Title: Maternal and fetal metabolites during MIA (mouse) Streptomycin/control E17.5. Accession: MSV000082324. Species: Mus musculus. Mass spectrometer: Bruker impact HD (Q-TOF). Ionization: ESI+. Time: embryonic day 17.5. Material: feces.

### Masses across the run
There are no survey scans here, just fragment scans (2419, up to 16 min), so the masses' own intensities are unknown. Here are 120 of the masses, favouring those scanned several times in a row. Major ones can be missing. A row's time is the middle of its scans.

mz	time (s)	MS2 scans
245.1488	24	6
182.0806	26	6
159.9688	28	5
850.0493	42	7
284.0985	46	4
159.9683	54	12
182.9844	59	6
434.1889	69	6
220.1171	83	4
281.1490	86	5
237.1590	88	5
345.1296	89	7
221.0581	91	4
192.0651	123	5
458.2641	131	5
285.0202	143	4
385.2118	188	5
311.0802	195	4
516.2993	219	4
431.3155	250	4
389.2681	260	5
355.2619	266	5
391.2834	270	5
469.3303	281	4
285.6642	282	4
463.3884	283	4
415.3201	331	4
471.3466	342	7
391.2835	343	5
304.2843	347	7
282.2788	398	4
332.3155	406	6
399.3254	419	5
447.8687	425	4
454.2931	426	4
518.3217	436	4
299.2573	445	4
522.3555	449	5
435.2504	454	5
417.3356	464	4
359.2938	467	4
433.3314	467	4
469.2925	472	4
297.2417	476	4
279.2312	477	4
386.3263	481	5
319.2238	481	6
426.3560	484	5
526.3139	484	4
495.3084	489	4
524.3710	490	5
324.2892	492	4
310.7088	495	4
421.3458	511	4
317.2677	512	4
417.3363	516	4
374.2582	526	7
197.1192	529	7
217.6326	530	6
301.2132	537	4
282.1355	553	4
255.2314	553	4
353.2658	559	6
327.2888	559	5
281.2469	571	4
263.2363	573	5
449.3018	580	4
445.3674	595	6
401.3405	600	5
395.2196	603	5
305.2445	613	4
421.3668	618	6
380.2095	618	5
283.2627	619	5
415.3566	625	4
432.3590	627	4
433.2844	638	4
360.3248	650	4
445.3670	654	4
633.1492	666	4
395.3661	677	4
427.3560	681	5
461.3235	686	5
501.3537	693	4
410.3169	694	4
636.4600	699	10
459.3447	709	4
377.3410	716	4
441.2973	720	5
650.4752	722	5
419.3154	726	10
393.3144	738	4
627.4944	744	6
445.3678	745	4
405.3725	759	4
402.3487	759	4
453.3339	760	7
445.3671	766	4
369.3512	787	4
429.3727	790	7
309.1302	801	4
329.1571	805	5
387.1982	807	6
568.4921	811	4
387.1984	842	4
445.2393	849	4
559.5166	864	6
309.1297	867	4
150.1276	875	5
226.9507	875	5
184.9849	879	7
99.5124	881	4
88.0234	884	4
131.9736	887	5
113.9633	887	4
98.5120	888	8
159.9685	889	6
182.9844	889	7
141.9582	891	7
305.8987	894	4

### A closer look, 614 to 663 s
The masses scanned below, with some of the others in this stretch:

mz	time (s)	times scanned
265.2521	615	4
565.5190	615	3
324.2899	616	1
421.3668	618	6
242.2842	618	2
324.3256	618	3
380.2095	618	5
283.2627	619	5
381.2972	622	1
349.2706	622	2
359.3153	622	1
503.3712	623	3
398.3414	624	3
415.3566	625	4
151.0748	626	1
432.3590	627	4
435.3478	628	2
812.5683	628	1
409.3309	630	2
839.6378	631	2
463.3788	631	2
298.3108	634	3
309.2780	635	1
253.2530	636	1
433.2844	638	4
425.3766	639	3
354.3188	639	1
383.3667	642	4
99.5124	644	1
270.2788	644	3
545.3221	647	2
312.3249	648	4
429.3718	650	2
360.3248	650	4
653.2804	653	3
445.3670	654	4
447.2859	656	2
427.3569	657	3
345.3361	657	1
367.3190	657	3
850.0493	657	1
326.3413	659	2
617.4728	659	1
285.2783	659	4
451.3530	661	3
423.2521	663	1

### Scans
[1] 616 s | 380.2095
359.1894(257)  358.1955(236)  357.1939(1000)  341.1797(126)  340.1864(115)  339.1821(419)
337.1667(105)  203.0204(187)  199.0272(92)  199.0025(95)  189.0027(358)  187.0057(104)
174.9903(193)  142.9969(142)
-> Reads as metal adduct ion.

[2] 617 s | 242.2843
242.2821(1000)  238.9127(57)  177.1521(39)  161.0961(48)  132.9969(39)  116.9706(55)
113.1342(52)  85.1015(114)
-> The ion is C16H36N+.

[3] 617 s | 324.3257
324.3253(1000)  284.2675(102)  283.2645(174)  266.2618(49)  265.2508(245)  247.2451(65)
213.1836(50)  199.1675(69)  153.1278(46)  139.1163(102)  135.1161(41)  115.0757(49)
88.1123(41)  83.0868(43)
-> Losses from the precursor: C3H9N to 265.2508. Peaks explained: 265.2508 C18H33O+, 153.1278 C10H17O+. Ion formula probably C21H42NO+.

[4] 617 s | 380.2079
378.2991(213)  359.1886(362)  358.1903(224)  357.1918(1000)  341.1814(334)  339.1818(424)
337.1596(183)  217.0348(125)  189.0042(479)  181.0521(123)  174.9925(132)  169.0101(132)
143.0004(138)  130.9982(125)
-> Reads as metal adduct ion.

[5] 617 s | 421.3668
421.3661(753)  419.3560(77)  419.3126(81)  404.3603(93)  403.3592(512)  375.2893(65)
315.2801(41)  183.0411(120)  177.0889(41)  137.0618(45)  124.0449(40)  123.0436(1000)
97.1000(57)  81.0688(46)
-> The ion is C27H49O3+. A better scan would help confirm this.
Possible structures for C27H48O3 [M+H]+ (probability):
- Cholestane-3,5,6-triol, CC(C)CCCC(C)C1CCC2C3CC(O)C4(O)CC(O)CCC4(C)C3CCC12C, p=38%
- [3,4-bis[(3S)-3,7-dimethyloctoxy]phenyl]methanol, CC(C)CCCC(C)CCOc1ccc(CO)cc1OCCC(C)CCCC(C)C, p=3%
- not listed, p=59%

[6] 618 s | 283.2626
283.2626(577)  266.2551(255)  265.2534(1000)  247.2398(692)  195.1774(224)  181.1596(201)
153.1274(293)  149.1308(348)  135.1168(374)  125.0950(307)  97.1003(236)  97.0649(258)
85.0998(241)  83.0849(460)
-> Fragment formulas: 135.1168 C10H15+, 83.0849 C6H11+. Likely formula C18H34O2 ([M+H]+, ion C18H35O2+).

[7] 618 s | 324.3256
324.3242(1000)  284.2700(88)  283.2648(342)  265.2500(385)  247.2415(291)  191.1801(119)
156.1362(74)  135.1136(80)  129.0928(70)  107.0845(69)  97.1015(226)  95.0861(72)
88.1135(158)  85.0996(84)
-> Low-mass fragments fit 97.1015 C7H13+.

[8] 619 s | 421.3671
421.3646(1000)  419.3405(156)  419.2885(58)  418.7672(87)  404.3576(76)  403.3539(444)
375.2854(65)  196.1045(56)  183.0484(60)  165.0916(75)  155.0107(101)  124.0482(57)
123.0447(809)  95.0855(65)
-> Ion formula probably C27H49O3+.

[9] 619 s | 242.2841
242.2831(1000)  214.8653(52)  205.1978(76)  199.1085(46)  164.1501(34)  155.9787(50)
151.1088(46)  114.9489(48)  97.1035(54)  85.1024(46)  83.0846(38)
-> Ion formula probably C16H36N+.

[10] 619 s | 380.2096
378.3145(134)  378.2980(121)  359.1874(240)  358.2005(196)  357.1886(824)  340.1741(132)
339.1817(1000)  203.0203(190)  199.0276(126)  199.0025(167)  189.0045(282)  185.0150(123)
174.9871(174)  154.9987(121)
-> Reads as metal adduct ion.

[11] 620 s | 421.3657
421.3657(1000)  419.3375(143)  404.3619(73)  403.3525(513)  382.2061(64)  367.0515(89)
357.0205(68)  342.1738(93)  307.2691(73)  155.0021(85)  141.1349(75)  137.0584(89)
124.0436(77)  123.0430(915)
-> The ion is C27H49O3+. A better scan would help confirm this.
Possible structures for C27H48O3 [M+H]+ (probability):
- Cholestane-3,5,6-triol, CC(C)CCCC(C)C1CCC2C3CC(O)C4(O)CC(O)CCC4(C)C3CCC12C, p=38%
- [3,4-bis[(3S)-3,7-dimethyloctoxy]phenyl]methanol, CC(C)CCCC(C)CCOc1ccc(CO)cc1OCCC(C)CCCC(C)C, p=3%
- not listed, p=59%

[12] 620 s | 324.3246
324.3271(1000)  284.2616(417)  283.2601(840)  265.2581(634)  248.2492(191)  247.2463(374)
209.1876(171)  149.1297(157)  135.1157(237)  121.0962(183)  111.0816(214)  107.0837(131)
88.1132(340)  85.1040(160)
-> Low-mass fragments fit 121.0962 C4H13N2O2+.

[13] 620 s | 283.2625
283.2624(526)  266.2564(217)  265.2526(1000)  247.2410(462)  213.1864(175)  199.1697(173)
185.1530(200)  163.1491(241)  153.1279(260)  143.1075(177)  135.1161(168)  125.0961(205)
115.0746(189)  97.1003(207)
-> Fragments: 265.2526 C18H33O+, 247.2410 C18H31+. The ion is C18H35O2+.

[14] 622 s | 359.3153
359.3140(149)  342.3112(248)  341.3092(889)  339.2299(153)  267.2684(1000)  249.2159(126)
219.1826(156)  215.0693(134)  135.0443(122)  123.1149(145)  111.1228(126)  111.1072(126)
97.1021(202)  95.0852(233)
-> Assigned product ions: 267.2684 C18H35O+, 95.0852 C7H11+. Likely the lipid MG 18:0 (C21H42O4, [M+H]+).

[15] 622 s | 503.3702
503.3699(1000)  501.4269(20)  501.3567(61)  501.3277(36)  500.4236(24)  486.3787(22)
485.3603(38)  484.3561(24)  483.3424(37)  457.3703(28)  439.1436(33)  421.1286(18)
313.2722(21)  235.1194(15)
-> Losses from the precursor: H2O to 485.3603.

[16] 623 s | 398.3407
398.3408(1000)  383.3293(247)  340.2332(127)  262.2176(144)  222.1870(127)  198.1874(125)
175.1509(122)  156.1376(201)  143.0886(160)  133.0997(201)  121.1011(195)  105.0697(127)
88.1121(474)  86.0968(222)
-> Fragments: 156.1376 C9H18NO+, 121.1011 C9H13+, 105.0697 C8H9+, 88.1121 C5H14N+, 86.0968 C5H12N+. Ion formula probably C27H44NO+.

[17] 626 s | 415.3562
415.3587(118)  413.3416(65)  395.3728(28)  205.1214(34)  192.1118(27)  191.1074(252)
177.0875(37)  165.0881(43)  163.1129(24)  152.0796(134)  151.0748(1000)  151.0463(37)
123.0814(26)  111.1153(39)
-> The ion is C28H47O2+. A better scan would help confirm this.
Possible structures for C28H46O2 [M+H]+ (probability):
- CC(=CCCC1(C)CCc2cc(O)c(C)c(C)c2O1)CCCC(C)CCCC(C)C, p=12%
- CC(C)=CCCC(C)CCCC(C)CCCC1(C)CCc2cc(O)c(C)c(C)c2O1, p=10%
- CC(=CCCC(C)CCCC1(C)CCc2cc(O)c(C)c(C)c2O1)CCCC(C)C, p=9%
- CC(=CCCC(C)CCCC1(C)CCc2c(C)c(O)cc(C)c2O1)CCCC(C)C, p=5%
- CC(C)=CCCC(C)CCCC(C)CCCC1(C)CCc2c(C)c(O)cc(C)c2O1, p=4%
- not listed, p=60%

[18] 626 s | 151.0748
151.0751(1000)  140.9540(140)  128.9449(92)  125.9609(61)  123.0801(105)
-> Losses from the precursor: CO to 123.0801. Ion formula probably C9H11O2+.

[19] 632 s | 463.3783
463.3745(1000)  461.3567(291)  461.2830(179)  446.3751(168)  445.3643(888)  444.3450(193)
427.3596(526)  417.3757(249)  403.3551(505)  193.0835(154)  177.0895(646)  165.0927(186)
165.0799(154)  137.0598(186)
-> Peaks explained: 403.3551 C27H47O2+, 137.0598 C8H9O2+. Ion formula probably C29H51O4+.

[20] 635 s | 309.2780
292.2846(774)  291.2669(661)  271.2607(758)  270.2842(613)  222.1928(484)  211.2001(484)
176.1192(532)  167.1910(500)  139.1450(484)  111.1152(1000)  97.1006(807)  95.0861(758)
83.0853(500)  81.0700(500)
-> Losses from the precursor: H2O to 291.2669. The ion is C20H37O2+.

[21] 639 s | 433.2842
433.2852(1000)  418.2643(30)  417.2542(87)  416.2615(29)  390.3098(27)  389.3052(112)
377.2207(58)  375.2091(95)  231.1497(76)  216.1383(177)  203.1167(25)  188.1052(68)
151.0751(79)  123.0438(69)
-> Losses from the precursor: C4H8 to 377.2207. Assigned ions: 377.2207 C24H29N2O2+, 216.1383 C14H18NO+, 151.0751 C9H11O2+, 123.0438 C7H7O2+. Likely formula C28H36N2O2 ([M+H]+, ion C28H37N2O2+).

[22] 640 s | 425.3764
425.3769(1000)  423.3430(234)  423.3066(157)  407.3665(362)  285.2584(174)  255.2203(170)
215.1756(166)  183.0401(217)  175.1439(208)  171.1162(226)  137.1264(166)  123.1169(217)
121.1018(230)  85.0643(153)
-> Losses from the precursor: H2O to 407.3665. Assigned product ions: 407.3665 C30H47+, 171.1162 C13H15+, 121.1018 C9H13+. Ion formula probably C30H49O+.

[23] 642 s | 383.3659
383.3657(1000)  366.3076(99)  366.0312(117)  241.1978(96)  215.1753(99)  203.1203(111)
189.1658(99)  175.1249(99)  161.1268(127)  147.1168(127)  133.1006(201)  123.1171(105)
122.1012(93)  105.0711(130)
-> Assigned ions: 147.1168 C11H15+, 133.1006 C10H13+. Ion formula probably C28H47+.

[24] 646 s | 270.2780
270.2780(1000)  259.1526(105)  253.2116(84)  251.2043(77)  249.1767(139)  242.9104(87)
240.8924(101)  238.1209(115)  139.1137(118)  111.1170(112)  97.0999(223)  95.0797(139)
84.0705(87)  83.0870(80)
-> Ion formula probably C17H36NO+. A better scan would help confirm this.

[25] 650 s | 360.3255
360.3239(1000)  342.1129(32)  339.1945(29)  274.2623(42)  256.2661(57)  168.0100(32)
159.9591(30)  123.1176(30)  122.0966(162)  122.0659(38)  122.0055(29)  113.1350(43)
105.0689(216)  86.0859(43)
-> Fragments: 122.0966 C8H12N+, 105.0689 C8H9+. Likely C16 0 N-Acyl 2-phenylethylamine, CCCCCCCCCCCCCCCC(=O)NCCc1ccccc1 or a close isomer (C24H41NO, [M+H]+).

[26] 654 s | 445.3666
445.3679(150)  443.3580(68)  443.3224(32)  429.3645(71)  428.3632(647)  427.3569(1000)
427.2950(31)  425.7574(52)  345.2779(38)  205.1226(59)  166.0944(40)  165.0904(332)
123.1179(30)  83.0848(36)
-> Fragment formulas: 427.3569 C29H47O2+, 205.1226 C13H17O2+, 165.0904 C10H13O2+. Likely formula C29H48O3 ([M+H]+, ion C29H49O3+). Class: Prenol lipids.
Possible structures for C29H48O3 [M+H]+ (probability):
- Cc1c(C)c2c(c(C)c1O)CC(=O)C(C)(CCCC(C)CCCC(C)CCCC(C)C)O2, p=4%
- Cc1c(C)c2c(c(C)c1O)CCC(C)(CCCC(C)CCCC(C)CCCC(C)C=O)O2 (in silico), p=3%
- Cc1c(C)c2c(c(C)c1O)CCC(C)(CCCC(C)CCCC(C)CCCC1(C)CO1)O2 (in silico), p=3%
- not listed, p=90%

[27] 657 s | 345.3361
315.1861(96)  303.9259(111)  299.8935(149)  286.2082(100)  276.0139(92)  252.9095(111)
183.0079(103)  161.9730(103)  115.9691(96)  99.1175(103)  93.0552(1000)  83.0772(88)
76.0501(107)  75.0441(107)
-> Fragment formulas: 93.0552 C3H9O3+, 75.0441 C3H7O2+. Likely the lipid MG O-18:0 (C21H44O3, [M+H]+).

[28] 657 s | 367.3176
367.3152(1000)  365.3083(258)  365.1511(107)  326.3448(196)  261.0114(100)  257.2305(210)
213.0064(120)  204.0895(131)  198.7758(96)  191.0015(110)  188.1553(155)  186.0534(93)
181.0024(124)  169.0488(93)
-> Comes out with scan 27, and together they fit one molecule, C21H44O3, as [M+H]+ there and [M+Na]+ here. So this ion is probably C21H44NaO3+.

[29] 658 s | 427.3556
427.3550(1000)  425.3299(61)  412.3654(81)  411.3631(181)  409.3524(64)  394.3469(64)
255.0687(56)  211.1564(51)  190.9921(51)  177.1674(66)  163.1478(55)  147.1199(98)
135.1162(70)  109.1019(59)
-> Assigned ions: 163.1478 C12H19+, 135.1162 C10H15+. Ion formula probably C29H47O2+.

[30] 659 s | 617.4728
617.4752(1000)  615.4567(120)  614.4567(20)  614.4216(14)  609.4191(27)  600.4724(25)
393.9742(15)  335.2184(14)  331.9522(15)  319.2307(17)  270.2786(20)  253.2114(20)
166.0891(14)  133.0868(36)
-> Unknown.

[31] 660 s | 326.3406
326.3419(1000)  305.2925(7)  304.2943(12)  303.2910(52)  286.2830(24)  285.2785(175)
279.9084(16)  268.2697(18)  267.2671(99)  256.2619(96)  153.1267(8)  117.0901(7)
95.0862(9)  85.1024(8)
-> Losses from the precursor: C3H9N to 267.2671. The ion is C21H44NO+. A better scan would help confirm this.

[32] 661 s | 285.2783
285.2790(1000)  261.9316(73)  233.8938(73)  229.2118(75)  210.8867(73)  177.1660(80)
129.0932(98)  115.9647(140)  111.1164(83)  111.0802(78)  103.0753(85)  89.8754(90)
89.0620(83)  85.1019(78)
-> Ion formula probably C18H37O2+. A better scan would help confirm this.

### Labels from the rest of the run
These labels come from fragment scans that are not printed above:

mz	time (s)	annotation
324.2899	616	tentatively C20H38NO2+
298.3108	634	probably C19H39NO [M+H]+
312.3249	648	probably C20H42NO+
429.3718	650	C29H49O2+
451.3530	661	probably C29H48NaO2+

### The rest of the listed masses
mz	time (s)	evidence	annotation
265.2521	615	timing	probably [M+H-H2O]+ of the molecule that gives 283.2627 (C18H34O2)
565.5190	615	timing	probably [2M+H]+ of the molecule that gives 283.2627 (C18H34O2)
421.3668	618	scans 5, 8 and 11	probably C27H49O3+
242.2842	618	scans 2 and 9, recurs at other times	probably C16H36N+ (perhaps background, or a peak's tail)
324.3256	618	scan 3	tentatively C21H42NO+
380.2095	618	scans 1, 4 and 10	probably a metal adduct ion
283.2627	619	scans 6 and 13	probably C18H34O2 [M+H]+
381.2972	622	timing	probably [M+Na]+ of the molecule that gives 359.3153 (likely MG 18:0)
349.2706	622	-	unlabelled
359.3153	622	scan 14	likely MG 18:0, C21H42O4 [M+H]+
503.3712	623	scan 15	unlabelled
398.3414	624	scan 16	tentatively C27H44NO+
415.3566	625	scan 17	probably C28H47O2+
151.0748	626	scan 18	tentatively C9H11O2+
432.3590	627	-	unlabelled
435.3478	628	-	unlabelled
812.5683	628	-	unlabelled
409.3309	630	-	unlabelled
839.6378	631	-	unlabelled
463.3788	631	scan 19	tentatively C29H51O4+
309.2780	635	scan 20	probably C20H37O2+
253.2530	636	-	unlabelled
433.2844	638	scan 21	probably C28H36N2O2 [M+H]+
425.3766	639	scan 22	tentatively C30H49O+
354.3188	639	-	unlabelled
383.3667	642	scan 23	tentatively C28H47+
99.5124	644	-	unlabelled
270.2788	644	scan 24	tentatively C17H36NO+
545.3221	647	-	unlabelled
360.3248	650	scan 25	likely C16 0 N-Acyl 2-phenylethylamine or an isomer, C24H41NO [M+H]+
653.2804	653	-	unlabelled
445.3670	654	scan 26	probably C29H48O3 [M+H]+
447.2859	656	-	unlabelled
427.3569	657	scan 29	tentatively C29H47O2+
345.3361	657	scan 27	likely MG O-18:0, C21H44O3 [M+H]+
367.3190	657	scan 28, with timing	probably [M+Na]+ of the molecule that gives 345.3361 (likely MG O-18:0)
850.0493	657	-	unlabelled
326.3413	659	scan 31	probably C21H44NO+
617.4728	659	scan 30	unlabelled
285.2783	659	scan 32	tentatively C18H37O2+
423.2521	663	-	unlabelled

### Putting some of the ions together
- At 619 s, 3 masses probably come from one molecule, C18H34O2: 283.2627 [M+H]+, 265.2521 [M+H-H2O]+ and 565.5190 [2M+H]+.
- At 622 s, 2 masses probably come from one molecule, likely MG 18:0 (C21H42O4): 359.3153 [M+H]+ and 381.2972 [M+Na]+.
- At 657 s, 2 masses probably come from one molecule, likely MG O-18:0 (C21H44O3): 345.3361 [M+H]+ and 367.3190 [M+Na]+.